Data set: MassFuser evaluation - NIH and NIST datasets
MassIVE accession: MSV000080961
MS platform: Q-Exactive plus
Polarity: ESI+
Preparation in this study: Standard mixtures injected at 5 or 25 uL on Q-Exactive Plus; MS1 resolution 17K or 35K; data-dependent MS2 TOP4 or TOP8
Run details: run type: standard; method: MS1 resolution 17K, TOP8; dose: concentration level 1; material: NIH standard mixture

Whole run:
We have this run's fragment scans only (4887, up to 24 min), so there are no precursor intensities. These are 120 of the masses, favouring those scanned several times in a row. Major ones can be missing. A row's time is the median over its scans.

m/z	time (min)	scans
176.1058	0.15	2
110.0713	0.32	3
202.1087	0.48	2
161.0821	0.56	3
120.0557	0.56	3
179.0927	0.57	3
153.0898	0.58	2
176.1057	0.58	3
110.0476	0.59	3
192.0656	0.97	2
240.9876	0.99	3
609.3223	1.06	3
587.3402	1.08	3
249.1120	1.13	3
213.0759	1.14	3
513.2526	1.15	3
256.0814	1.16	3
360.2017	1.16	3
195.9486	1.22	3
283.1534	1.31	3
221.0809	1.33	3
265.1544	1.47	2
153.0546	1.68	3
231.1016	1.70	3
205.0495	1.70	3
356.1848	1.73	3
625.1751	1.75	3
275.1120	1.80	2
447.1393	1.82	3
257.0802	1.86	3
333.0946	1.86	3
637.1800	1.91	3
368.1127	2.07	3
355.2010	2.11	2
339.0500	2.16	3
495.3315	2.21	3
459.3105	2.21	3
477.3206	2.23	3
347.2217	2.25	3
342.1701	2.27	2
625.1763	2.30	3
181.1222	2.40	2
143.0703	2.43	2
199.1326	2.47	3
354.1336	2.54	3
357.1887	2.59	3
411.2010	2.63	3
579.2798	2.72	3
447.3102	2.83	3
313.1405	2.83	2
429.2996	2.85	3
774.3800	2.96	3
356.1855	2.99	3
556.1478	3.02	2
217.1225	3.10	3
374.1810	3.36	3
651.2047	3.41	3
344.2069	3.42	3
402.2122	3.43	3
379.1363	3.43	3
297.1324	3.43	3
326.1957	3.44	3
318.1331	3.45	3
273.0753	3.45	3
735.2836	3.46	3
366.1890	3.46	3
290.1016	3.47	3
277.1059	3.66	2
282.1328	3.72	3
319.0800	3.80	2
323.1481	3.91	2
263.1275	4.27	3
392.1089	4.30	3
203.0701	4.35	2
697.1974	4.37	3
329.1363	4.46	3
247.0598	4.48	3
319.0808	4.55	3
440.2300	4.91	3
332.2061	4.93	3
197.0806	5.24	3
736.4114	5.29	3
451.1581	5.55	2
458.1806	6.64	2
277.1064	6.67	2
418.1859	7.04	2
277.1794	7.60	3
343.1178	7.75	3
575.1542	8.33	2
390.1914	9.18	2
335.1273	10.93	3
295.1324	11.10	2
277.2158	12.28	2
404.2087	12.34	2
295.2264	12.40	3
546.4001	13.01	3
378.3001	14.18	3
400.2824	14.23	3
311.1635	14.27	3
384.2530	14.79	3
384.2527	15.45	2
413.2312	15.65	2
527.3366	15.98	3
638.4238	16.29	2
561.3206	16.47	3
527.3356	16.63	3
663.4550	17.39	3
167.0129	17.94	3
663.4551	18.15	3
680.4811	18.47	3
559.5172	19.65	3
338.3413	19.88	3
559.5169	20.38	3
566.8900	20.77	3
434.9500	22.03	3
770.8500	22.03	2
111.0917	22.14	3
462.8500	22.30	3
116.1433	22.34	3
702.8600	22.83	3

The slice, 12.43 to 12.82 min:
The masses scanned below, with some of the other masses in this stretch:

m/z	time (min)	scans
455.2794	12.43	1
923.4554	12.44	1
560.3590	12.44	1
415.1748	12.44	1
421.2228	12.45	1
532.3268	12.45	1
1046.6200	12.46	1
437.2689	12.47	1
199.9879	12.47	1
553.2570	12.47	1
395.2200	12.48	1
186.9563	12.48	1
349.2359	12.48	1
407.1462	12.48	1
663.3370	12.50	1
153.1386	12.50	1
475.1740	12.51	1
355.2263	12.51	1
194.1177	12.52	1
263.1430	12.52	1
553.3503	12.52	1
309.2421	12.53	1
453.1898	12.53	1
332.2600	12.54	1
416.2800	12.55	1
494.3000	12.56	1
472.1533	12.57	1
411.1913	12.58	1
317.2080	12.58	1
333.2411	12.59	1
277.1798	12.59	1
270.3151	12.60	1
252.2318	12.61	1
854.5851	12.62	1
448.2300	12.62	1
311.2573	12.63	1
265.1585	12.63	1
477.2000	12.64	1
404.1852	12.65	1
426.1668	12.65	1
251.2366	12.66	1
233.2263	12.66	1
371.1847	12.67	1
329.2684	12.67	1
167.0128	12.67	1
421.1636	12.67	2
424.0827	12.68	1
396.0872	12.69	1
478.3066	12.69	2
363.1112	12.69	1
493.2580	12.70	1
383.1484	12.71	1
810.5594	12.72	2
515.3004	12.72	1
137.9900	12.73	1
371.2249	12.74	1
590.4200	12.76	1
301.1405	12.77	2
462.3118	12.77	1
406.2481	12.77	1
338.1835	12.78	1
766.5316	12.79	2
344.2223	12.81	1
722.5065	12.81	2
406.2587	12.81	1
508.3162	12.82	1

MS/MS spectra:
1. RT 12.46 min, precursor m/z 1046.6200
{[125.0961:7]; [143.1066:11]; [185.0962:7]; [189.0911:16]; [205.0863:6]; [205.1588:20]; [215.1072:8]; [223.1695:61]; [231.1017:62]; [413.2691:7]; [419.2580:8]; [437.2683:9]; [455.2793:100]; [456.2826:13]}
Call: Ion C60H88NO14+, likely [2M+NH4]+ of C30H42O7; structure open. Another ion of the same compound would help confirm this. Confidence 0.90.
Peak assignments: 125.0961: C8H13O+; 143.1066: C8H15O2+; 185.0962: C13H13O+; 189.0911: C12H13O2+; 205.0863: C12H13O3+; 205.1588: C14H21O+; 215.1072: C14H15O2+; 223.1695: C14H23O2+; 231.1017: C14H15O3+; 413.2691: C26H37O4+; 419.2580: C28H35O3+; 437.2683: C28H37O4+; 455.2793: C28H39O5+

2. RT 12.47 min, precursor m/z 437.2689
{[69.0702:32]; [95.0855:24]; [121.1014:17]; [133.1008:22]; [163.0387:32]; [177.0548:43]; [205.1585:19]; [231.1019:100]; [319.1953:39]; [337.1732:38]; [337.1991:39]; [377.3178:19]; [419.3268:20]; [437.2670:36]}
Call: Tentative composition C28H37O4+. Confidence 0.55.
Peak assignments: 69.0702: C5H9+; 95.0855: C7H11+; 121.1014: C9H13+; 133.1008: C10H13+; 163.0387: C9H7O3+; 177.0548: C10H9O3+; 205.1585: C14H21O+; 231.1019: C14H15O3+; 437.2670: precursor

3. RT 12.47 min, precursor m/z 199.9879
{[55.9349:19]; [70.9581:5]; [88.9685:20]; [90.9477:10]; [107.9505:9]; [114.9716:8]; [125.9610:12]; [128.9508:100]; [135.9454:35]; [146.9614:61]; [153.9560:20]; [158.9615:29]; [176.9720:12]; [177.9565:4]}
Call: Likely inorganic or metal-containing ion. Confidence 0.80.

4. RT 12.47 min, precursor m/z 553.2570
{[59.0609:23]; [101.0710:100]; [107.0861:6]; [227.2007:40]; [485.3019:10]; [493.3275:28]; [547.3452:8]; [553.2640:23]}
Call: Composition C30H42KO7+; not identified further. Another ion of the same compound would help confirm this.

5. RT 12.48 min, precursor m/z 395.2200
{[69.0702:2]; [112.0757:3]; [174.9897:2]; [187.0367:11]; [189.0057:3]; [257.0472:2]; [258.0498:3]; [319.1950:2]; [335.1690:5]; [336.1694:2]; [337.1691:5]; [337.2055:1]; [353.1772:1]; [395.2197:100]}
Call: Fragments with one fitting formula: 69.0702 C5H9+.

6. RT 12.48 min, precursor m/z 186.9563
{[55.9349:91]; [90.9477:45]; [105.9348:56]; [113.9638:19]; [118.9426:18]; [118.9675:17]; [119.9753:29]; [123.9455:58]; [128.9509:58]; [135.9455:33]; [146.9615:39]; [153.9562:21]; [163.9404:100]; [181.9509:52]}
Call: Likely inorganic or metal-containing ion. Confidence 0.80.

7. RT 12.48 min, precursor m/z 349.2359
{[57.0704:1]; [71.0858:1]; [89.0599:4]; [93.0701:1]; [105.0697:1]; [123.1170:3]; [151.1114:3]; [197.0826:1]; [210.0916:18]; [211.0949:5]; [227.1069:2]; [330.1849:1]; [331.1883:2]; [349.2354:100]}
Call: Fragments with one fitting formula: 123.1170 C9H15+, 105.0697 C8H9+, 93.0701 C7H9+, 89.0599 C4H9O2+, 71.0858 C5H11+, 57.0704 C4H9+. Often a marker: 89.0599 (polyethylene glycol unit); isomers are possible.

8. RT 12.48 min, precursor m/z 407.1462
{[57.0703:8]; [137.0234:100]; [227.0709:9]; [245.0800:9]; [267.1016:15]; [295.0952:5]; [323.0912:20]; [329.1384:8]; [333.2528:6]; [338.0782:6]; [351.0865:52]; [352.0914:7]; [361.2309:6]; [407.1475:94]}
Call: Tentative composition C24H23O6+. Confidence 0.87.
Peak assignments: 57.0703: C4H9+; 137.0234: C7H5O3+; 227.0709: C14H11O3+; 245.0800: C14H13O4+; 267.1016: C17H15O3+; 295.0952: C18H15O4+; 323.0912: C19H15O5+; 351.0865: C20H15O6+; 407.1475: precursor

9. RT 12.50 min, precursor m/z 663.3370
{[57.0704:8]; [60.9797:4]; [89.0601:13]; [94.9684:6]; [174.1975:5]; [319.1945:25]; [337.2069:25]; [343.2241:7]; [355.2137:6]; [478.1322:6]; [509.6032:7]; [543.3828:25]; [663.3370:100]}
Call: Fragments with one fitting formula: 89.0601 C4H9O2+, 57.0704 C4H9+. Often a marker: 89.0601 (polyethylene glycol unit); isomers are possible.

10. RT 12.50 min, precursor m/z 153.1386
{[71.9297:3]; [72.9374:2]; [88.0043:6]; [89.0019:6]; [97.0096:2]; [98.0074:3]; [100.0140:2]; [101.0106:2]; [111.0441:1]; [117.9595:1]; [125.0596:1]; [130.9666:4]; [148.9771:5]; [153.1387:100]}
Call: Tentative composition C9H17N2+. Another ion of the same compound would help confirm this.

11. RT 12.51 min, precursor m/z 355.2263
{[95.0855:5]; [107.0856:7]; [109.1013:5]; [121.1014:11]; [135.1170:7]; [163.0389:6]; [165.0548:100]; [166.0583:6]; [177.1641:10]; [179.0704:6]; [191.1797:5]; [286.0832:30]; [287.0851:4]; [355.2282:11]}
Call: [M+H-H2O]+ of C23H32O4; a weak lead is LL-Z1272.Episilon, CC(=CCc1c(O)cc(C)c(C=O)c1O)CCC1(C)C(C)CCC(=O)C1C or something close to it. Confidence 0.60.
Peak assignments: 95.0855: C7H11+; 107.0856: C8H11+; 109.1013: C8H13+; 121.1014: C9H13+; 135.1170: C10H15+; 163.0389: C9H7O3+; 165.0548: C9H9O3+; 177.1641: C13H21+; 179.0704: C10H11O3+; 191.1797: C14H23+; 355.2282: precursor
Structure candidates for C23H32O4 [M+H-H2O]+, most likely first: LL-Z1272.Episilon, CC(=CCc1c(O)cc(C)c(C=O)c1O)CCC1(C)C(C)CCC(=O)C1C: 33%; none of these: 67%

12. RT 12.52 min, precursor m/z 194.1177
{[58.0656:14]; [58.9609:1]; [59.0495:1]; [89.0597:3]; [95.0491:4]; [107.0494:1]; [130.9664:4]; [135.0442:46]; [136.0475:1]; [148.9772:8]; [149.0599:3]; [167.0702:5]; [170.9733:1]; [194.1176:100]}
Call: Tentatively (4-carboxyphenyl)methyl-trimethylazanium, C[N+](C)(C)Cc1ccc(C(=O)O)cc1 (C11H16NO2, [M]+). Confidence 0.54.
Peak assignments: 58.0656: C3H8N+; 95.0491: C6H7O+; 135.0442: C8H7O2+; 149.0599: C9H9O2+; 194.1176: precursor
Structure candidates for C11H16NO2 [M]+, most likely first: (4-carboxyphenyl)methyl-trimethylazanium, C[N+](C)(C)Cc1ccc(C(=O)O)cc1: 54%; (3-carboxyphenyl)methyl-trimethylazanium, C[N+](C)(C)Cc1cccc(C(=O)O)c1: 6%; none of these: 40%

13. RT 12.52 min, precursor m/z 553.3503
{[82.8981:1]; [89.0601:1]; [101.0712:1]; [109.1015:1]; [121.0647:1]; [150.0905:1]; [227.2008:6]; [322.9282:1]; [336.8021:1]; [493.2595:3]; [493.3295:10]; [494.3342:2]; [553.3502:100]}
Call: Tentative composition C32H50NaO6+. Confidence 0.80.
Peak assignments: 109.1015: C8H13+; 121.0647: C8H9O+; 227.2008: C14H27O2+; 493.3295: C30H46NaO4+; 553.3502: precursor
Structure candidates for C32H50O6 [M+Na]+, most likely first: CC(=O)OC1CC2C(C)(C(=O)O)C(O)CCC23CC32CCC3(C)C(C(C)CC=CC(C)(C)O)CCC3(C)C12: 13%; CC(=O)OC1CC(C)C2=C3CC(O)C4C5(C)CCC(=O)C(C)(C)C5CCC4(C)C3(C)CC2OC1C(C)(C)O: 7%; none of these: 80%

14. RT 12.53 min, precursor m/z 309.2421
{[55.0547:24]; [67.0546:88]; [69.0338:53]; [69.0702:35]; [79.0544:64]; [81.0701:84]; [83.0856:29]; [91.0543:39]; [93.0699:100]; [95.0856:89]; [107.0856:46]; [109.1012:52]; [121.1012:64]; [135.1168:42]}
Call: Composition C19H33O3+; not identified further. Confidence 1.00.
Peak assignments: 55.0547: C4H7+; 67.0546: C5H7+; 69.0338: C4H5O+; 69.0702: C5H9+; 79.0544: C6H7+; 81.0701: C6H9+; 83.0856: C6H11+; 91.0543: C7H7+; 93.0699: C7H9+; 95.0856: C7H11+; 107.0856: C8H11+; 109.1012: C8H13+; 121.1012: C9H13+; 135.1168: C10H15+

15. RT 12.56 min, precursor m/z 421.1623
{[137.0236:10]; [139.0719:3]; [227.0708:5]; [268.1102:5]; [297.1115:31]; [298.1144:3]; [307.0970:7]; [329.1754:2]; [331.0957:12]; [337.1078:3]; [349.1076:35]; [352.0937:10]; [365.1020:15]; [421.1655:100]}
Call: Ranked ion formulas (unconfirmed): C17H29N2O8S+ 0.22.

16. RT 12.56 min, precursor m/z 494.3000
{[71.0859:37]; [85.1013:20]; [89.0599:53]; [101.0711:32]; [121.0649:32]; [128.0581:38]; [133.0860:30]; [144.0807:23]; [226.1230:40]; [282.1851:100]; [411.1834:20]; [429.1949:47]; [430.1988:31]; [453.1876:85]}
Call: Fragments with one fitting formula: 144.0807 C10H10N+, 133.0860 C6H13O3+, 121.0649 C8H9O+, 101.0711 C4H9N2O+, 89.0599 C4H9O2+, 85.1013 C6H13+, 71.0859 C5H11+. Often a marker: 133.0860 (polyethylene glycol unit), 89.0599 (polyethylene glycol unit); isomers are possible.

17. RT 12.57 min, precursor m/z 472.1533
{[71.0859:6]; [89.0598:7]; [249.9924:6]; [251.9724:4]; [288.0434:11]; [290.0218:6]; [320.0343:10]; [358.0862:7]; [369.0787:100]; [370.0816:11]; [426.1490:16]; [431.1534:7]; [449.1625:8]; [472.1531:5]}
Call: Ranked ion formulas (unconfirmed): C23H26N3O6S+ 0.79. Top candidate: [M+H]+ of C23H25N3O6S. Assuming C23H26N3O6S+: fragment formulas: 426.1490 C22H24N3O4S+, 369.0787 C20H17O5S+, 358.0862 C17H16N3O4S+, 320.0343 C13H10N3O5S+, 290.0218 C12H8N3O4S+, 288.0434 C13H10N3O3S+, 71.0859 C5H11+. Losses from the precursor: CH2O2 to 426.1490.

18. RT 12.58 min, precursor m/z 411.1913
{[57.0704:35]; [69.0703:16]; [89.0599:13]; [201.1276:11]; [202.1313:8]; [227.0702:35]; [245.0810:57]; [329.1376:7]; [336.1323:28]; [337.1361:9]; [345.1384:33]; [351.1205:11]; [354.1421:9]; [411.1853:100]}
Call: Fragments with one fitting formula: 89.0599 C4H9O2+, 69.0703 C5H9+, 57.0704 C4H9+. Often a marker: 89.0599 (polyethylene glycol unit); isomers are possible.

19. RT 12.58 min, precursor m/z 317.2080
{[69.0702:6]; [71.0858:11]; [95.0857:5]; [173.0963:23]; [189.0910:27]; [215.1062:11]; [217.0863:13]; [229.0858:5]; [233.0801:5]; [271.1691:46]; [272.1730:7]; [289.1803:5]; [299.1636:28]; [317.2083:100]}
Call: Composition C18H30NaO3+; not identified further. Another ion of the same compound would help confirm this.

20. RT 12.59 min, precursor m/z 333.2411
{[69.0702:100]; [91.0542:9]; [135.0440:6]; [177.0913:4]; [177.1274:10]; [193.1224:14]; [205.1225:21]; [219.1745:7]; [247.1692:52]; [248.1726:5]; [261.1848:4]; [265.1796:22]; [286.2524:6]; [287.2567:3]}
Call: Composition C19H34NaO3+; not identified further. Another ion of the same compound would help confirm this. Confidence 0.90.
Peak assignments: 69.0702: C5H9+; 91.0542: C7H7+; 177.1274: C12H17O+; 193.1224: C12H17O2+; 219.1745: C15H23O+

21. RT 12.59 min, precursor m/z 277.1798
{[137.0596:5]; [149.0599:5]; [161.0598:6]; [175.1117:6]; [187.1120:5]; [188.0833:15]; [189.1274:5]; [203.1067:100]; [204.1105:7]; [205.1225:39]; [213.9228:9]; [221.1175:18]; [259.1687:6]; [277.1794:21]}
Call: Composition C17H25O3+; not identified further. Possibly formed in the source. Confidence 0.99.
Peak assignments: 137.0596: C8H9O2+; 149.0599: C9H9O2+; 161.0598: C10H9O2+; 175.1117: C12H15O+; 187.1120: C13H15O+; 188.0833: C12H12O2+•; 189.1274: C13H17O+; 203.1067: C13H15O2+; 205.1225: C13H17O2+; 221.1175: C13H17O3+; 259.1687: C17H23O2+; 277.1794: precursor

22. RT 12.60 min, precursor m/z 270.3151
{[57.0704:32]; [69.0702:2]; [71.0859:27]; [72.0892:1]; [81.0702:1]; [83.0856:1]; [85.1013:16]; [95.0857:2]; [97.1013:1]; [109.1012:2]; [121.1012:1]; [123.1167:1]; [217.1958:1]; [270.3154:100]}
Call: Composition C18H40N+; not identified further. Confidence 1.00. Class: Organonitrogen compounds.
Peak assignments: 57.0704: C4H9+; 69.0702: C5H9+; 71.0859: C5H11+; 83.0856: C6H11+; 85.1013: C6H13+; 270.3154: precursor

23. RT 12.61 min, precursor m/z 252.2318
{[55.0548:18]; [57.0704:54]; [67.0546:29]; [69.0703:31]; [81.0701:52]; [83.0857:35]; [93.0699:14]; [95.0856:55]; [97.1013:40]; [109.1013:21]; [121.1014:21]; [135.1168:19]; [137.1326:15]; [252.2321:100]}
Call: A weak lead: FA 12:2 amide of isobutylamine, C16H29NO, [M+H]+. Confidence 0.50.
Peak assignments: 55.0548: C4H7+; 57.0704: C4H9+; 67.0546: C5H7+; 69.0703: C5H9+; 81.0701: C6H9+; 83.0857: C6H11+; 93.0699: C7H9+; 95.0856: C7H11+; 97.1013: C7H13+; 109.1013: C8H13+; 121.1014: C9H13+; 135.1168: C10H15+; 137.1326: C10H17+; 252.2321: precursor

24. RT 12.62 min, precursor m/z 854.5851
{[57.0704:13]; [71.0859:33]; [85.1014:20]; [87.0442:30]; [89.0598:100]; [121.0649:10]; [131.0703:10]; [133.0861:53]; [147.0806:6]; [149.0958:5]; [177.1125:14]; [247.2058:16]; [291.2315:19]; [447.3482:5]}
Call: [M+NH4]+ of C43H80O15; a weak lead is CCCCCCCCCc1ccc(OCCOCCOCCOCCOCCOCCOCCOCCOCCOCCOCCOCCOCCOCCO)cc1 or something close to it. Confidence 0.52. Class: Phenol ethers.
Peak assignments: 57.0704: C4H9+; 71.0859: C5H11+; 85.1014: C6H13+; 87.0442: C4H7O2+; 89.0598: C4H9O2+; 121.0649: C8H9O+; 131.0703: C6H11O3+; 133.0861: C6H13O3+; 147.0806: C10H11O+; 149.0958: C10H13O+; 177.1125: C8H17O4+; 247.2058: C17H27O+; 291.2315: C19H31O2+; 447.3482: C28H47O4+
Structure candidates for C43H80O15 [M+NH4]+, most likely first: CCCCCCCCCc1ccc(OCCOCCOCCOCCOCCOCCOCCOCCOCCOCCOCCOCCOCCOCCO)cc1: 33%; CCC(C)CCC(CC)c1ccc(OCCOCCOCCOCCOCCOCCOCCOCCOCCOCCOCCOCCOCCOCCO)cc1: 6%; CCCCCCC(C)(C)c1ccc(OCCOCCOCCOCCOCCOCCOCCOCCOCCOCCOCCOCCOCCOCCO)cc1: 4%; none of these: 57%

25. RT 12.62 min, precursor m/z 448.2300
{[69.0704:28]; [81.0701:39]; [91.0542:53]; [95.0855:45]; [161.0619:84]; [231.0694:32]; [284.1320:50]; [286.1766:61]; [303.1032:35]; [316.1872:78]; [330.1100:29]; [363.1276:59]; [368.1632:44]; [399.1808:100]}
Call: Losses from the precursor: C5H8O4 to 316.1872, C6H10O5 to 286.1766. Fragments with one fitting formula: 95.0855 C7H11+, 91.0542 C7H7+, 81.0701 C6H9+, 69.0704 C5H9+. Often a marker: 91.0542 (benzyl or tropylium); isomers are possible.

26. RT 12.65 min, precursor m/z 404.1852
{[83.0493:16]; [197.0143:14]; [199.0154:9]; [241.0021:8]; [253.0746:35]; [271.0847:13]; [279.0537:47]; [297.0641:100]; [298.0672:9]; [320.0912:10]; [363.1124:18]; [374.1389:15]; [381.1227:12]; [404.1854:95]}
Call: Composition C25H26NO4+; not identified further. This scan alone may not settle the call.

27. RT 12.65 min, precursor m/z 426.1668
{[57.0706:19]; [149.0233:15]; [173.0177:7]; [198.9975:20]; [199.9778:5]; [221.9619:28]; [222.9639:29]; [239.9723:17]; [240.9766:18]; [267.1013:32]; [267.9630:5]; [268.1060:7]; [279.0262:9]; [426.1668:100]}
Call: Tentative composition C25H25NNaO4+. Another ion of the same compound would help confirm this.

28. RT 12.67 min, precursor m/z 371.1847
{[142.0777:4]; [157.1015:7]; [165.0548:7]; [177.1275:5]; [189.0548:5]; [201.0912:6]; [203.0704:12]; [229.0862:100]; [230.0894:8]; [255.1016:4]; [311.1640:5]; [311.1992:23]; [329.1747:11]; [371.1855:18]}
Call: Ion C22H27O5+, likely [M+H]+ of C22H26O5; structure open. Confidence 0.85.
Peak assignments: 157.1015: C12H13+; 165.0548: C9H9O3+; 177.1275: C12H17O+; 189.0548: C11H9O3+; 201.0912: C13H13O2+; 203.0704: C12H11O3+; 229.0862: C14H13O3+; 311.1640: C20H23O3+; 329.1747: C20H25O4+; 371.1855: precursor

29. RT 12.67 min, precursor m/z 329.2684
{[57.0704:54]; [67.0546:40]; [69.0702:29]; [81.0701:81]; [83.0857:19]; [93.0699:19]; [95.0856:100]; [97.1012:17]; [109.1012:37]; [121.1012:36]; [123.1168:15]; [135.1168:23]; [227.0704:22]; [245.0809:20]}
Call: Ion C19H37O4+, likely [M+H]+ of C19H36O4; structure open. Confidence 0.82. Class: Fatty Acyls.
Peak assignments: 57.0704: C4H9+; 67.0546: C5H7+; 69.0702: C5H9+; 81.0701: C6H9+; 83.0857: C6H11+; 93.0699: C7H9+; 95.0856: C7H11+; 97.1012: C7H13+; 109.1012: C8H13+; 121.1012: C9H13+; 123.1168: C9H15+; 135.1168: C10H15+

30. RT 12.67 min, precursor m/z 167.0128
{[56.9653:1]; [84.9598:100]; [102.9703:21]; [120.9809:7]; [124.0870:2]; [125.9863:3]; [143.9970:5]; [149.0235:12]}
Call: Likely inorganic or metal-containing ion. Confidence 0.80.

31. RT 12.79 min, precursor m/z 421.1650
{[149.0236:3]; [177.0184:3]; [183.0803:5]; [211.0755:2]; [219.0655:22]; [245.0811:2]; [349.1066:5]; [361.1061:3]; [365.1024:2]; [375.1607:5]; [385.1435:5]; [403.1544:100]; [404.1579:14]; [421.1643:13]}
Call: Ion C25H25O6+, likely [M+H]+ of C25H24O6; structure open. Confidence 0.94. Class: Isoflavonoids.
Peak assignments: 183.0803: C13H11O+; 219.0655: C12H11O4+; 349.1066: C21H17O5+; 375.1607: C24H23O4+; 385.1435: C25H21O4+; 403.1544: C25H23O5+; 421.1643: precursor

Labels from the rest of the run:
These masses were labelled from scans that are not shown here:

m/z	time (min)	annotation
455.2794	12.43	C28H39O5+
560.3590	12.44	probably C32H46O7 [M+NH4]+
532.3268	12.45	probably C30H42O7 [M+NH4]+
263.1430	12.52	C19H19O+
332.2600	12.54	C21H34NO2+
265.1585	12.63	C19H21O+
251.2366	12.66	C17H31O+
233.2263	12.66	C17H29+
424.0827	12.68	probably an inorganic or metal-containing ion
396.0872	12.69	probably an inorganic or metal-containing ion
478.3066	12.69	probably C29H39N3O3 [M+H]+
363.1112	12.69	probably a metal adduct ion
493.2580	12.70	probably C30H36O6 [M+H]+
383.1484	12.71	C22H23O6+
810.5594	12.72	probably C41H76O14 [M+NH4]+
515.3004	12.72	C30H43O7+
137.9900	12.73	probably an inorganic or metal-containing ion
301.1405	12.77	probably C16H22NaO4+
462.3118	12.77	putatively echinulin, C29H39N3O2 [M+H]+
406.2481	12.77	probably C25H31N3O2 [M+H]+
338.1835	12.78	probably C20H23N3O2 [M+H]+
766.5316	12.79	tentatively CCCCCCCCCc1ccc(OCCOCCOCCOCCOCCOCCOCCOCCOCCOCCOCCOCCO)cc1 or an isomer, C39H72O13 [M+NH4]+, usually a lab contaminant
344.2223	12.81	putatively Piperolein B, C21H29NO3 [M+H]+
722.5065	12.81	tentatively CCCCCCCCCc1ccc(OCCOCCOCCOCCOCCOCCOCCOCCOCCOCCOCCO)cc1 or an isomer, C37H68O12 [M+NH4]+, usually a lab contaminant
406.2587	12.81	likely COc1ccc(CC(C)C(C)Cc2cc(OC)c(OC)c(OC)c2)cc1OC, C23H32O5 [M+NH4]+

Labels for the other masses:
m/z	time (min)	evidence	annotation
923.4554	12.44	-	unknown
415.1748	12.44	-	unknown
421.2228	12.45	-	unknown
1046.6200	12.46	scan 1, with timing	probably [2M+NH4]+ of the molecule that gives 532.3268 (C30H42O7)
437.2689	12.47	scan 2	tentatively C28H37O4+
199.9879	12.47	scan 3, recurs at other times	probably an inorganic or metal-containing ion (perhaps background, or a peak's tail)
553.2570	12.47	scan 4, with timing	probably [M+K]+ of the molecule that gives 532.3268 (C30H42O7)
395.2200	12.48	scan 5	unknown
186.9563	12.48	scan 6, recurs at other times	probably an inorganic or metal-containing ion (perhaps background, or a peak's tail)
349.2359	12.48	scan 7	unknown
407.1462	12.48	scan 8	tentatively C24H23O6+
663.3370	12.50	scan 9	unknown
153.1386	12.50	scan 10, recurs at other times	tentatively C9H17N2+ (perhaps background, or a peak's tail)
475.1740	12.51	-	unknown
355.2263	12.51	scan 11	tentatively LL-Z1272.Episilon or an isomer, C23H32O4 [M+H-H2O]+
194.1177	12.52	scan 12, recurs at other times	tentatively (4-carboxyphenyl)methyl-trimethylazanium, C11H16NO2 [M]+, usually a lab contaminant (perhaps background, or a peak's tail)
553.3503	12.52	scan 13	tentatively C32H50NaO6+
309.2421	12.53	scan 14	C19H33O3+
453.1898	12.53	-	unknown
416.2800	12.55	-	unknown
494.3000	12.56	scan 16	unknown
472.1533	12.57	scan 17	unknown
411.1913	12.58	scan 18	unknown
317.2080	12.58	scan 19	probably C18H30NaO3+
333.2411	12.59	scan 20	probably C19H34NaO3+
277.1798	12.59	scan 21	C17H25O3+
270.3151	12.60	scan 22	C18H40N+
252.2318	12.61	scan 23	tentatively FA 12:2 amide of isobutylamine, C16H29NO [M+H]+
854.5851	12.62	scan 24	tentatively CCCCCCCCCc1ccc(OCCOCCOCCOCCOCCOCCOCCOCCOCCOCCOCCOCCOCCOCCO)cc1 or an isomer, C43H80O15 [M+NH4]+, usually a lab contaminant
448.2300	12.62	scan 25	unknown
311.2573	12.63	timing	probably [M+H-H2O]+ of the molecule that gives 329.2684 (C19H36O4)
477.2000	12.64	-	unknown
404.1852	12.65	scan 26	probably C25H26NO4+
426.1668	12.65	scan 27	tentatively C25H25NNaO4+
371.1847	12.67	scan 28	probably C22H26O5 [M+H]+
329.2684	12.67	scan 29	probably C19H36O4 [M+H]+
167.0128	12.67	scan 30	probably an inorganic or metal-containing ion
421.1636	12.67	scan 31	probably C25H24O6 [M+H]+
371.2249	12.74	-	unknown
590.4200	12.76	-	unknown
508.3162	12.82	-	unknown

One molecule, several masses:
- At 12.45 min, 3 masses probably come from one molecule, C30H42O7: 532.3268 [M+NH4]+, 553.2570 [M+K]+ and 1046.6200 [2M+NH4]+.
- At 12.67 min, 2 masses probably come from one molecule, C19H36O4: 329.2684 [M+H]+ and 311.2573 [M+H-H2O]+.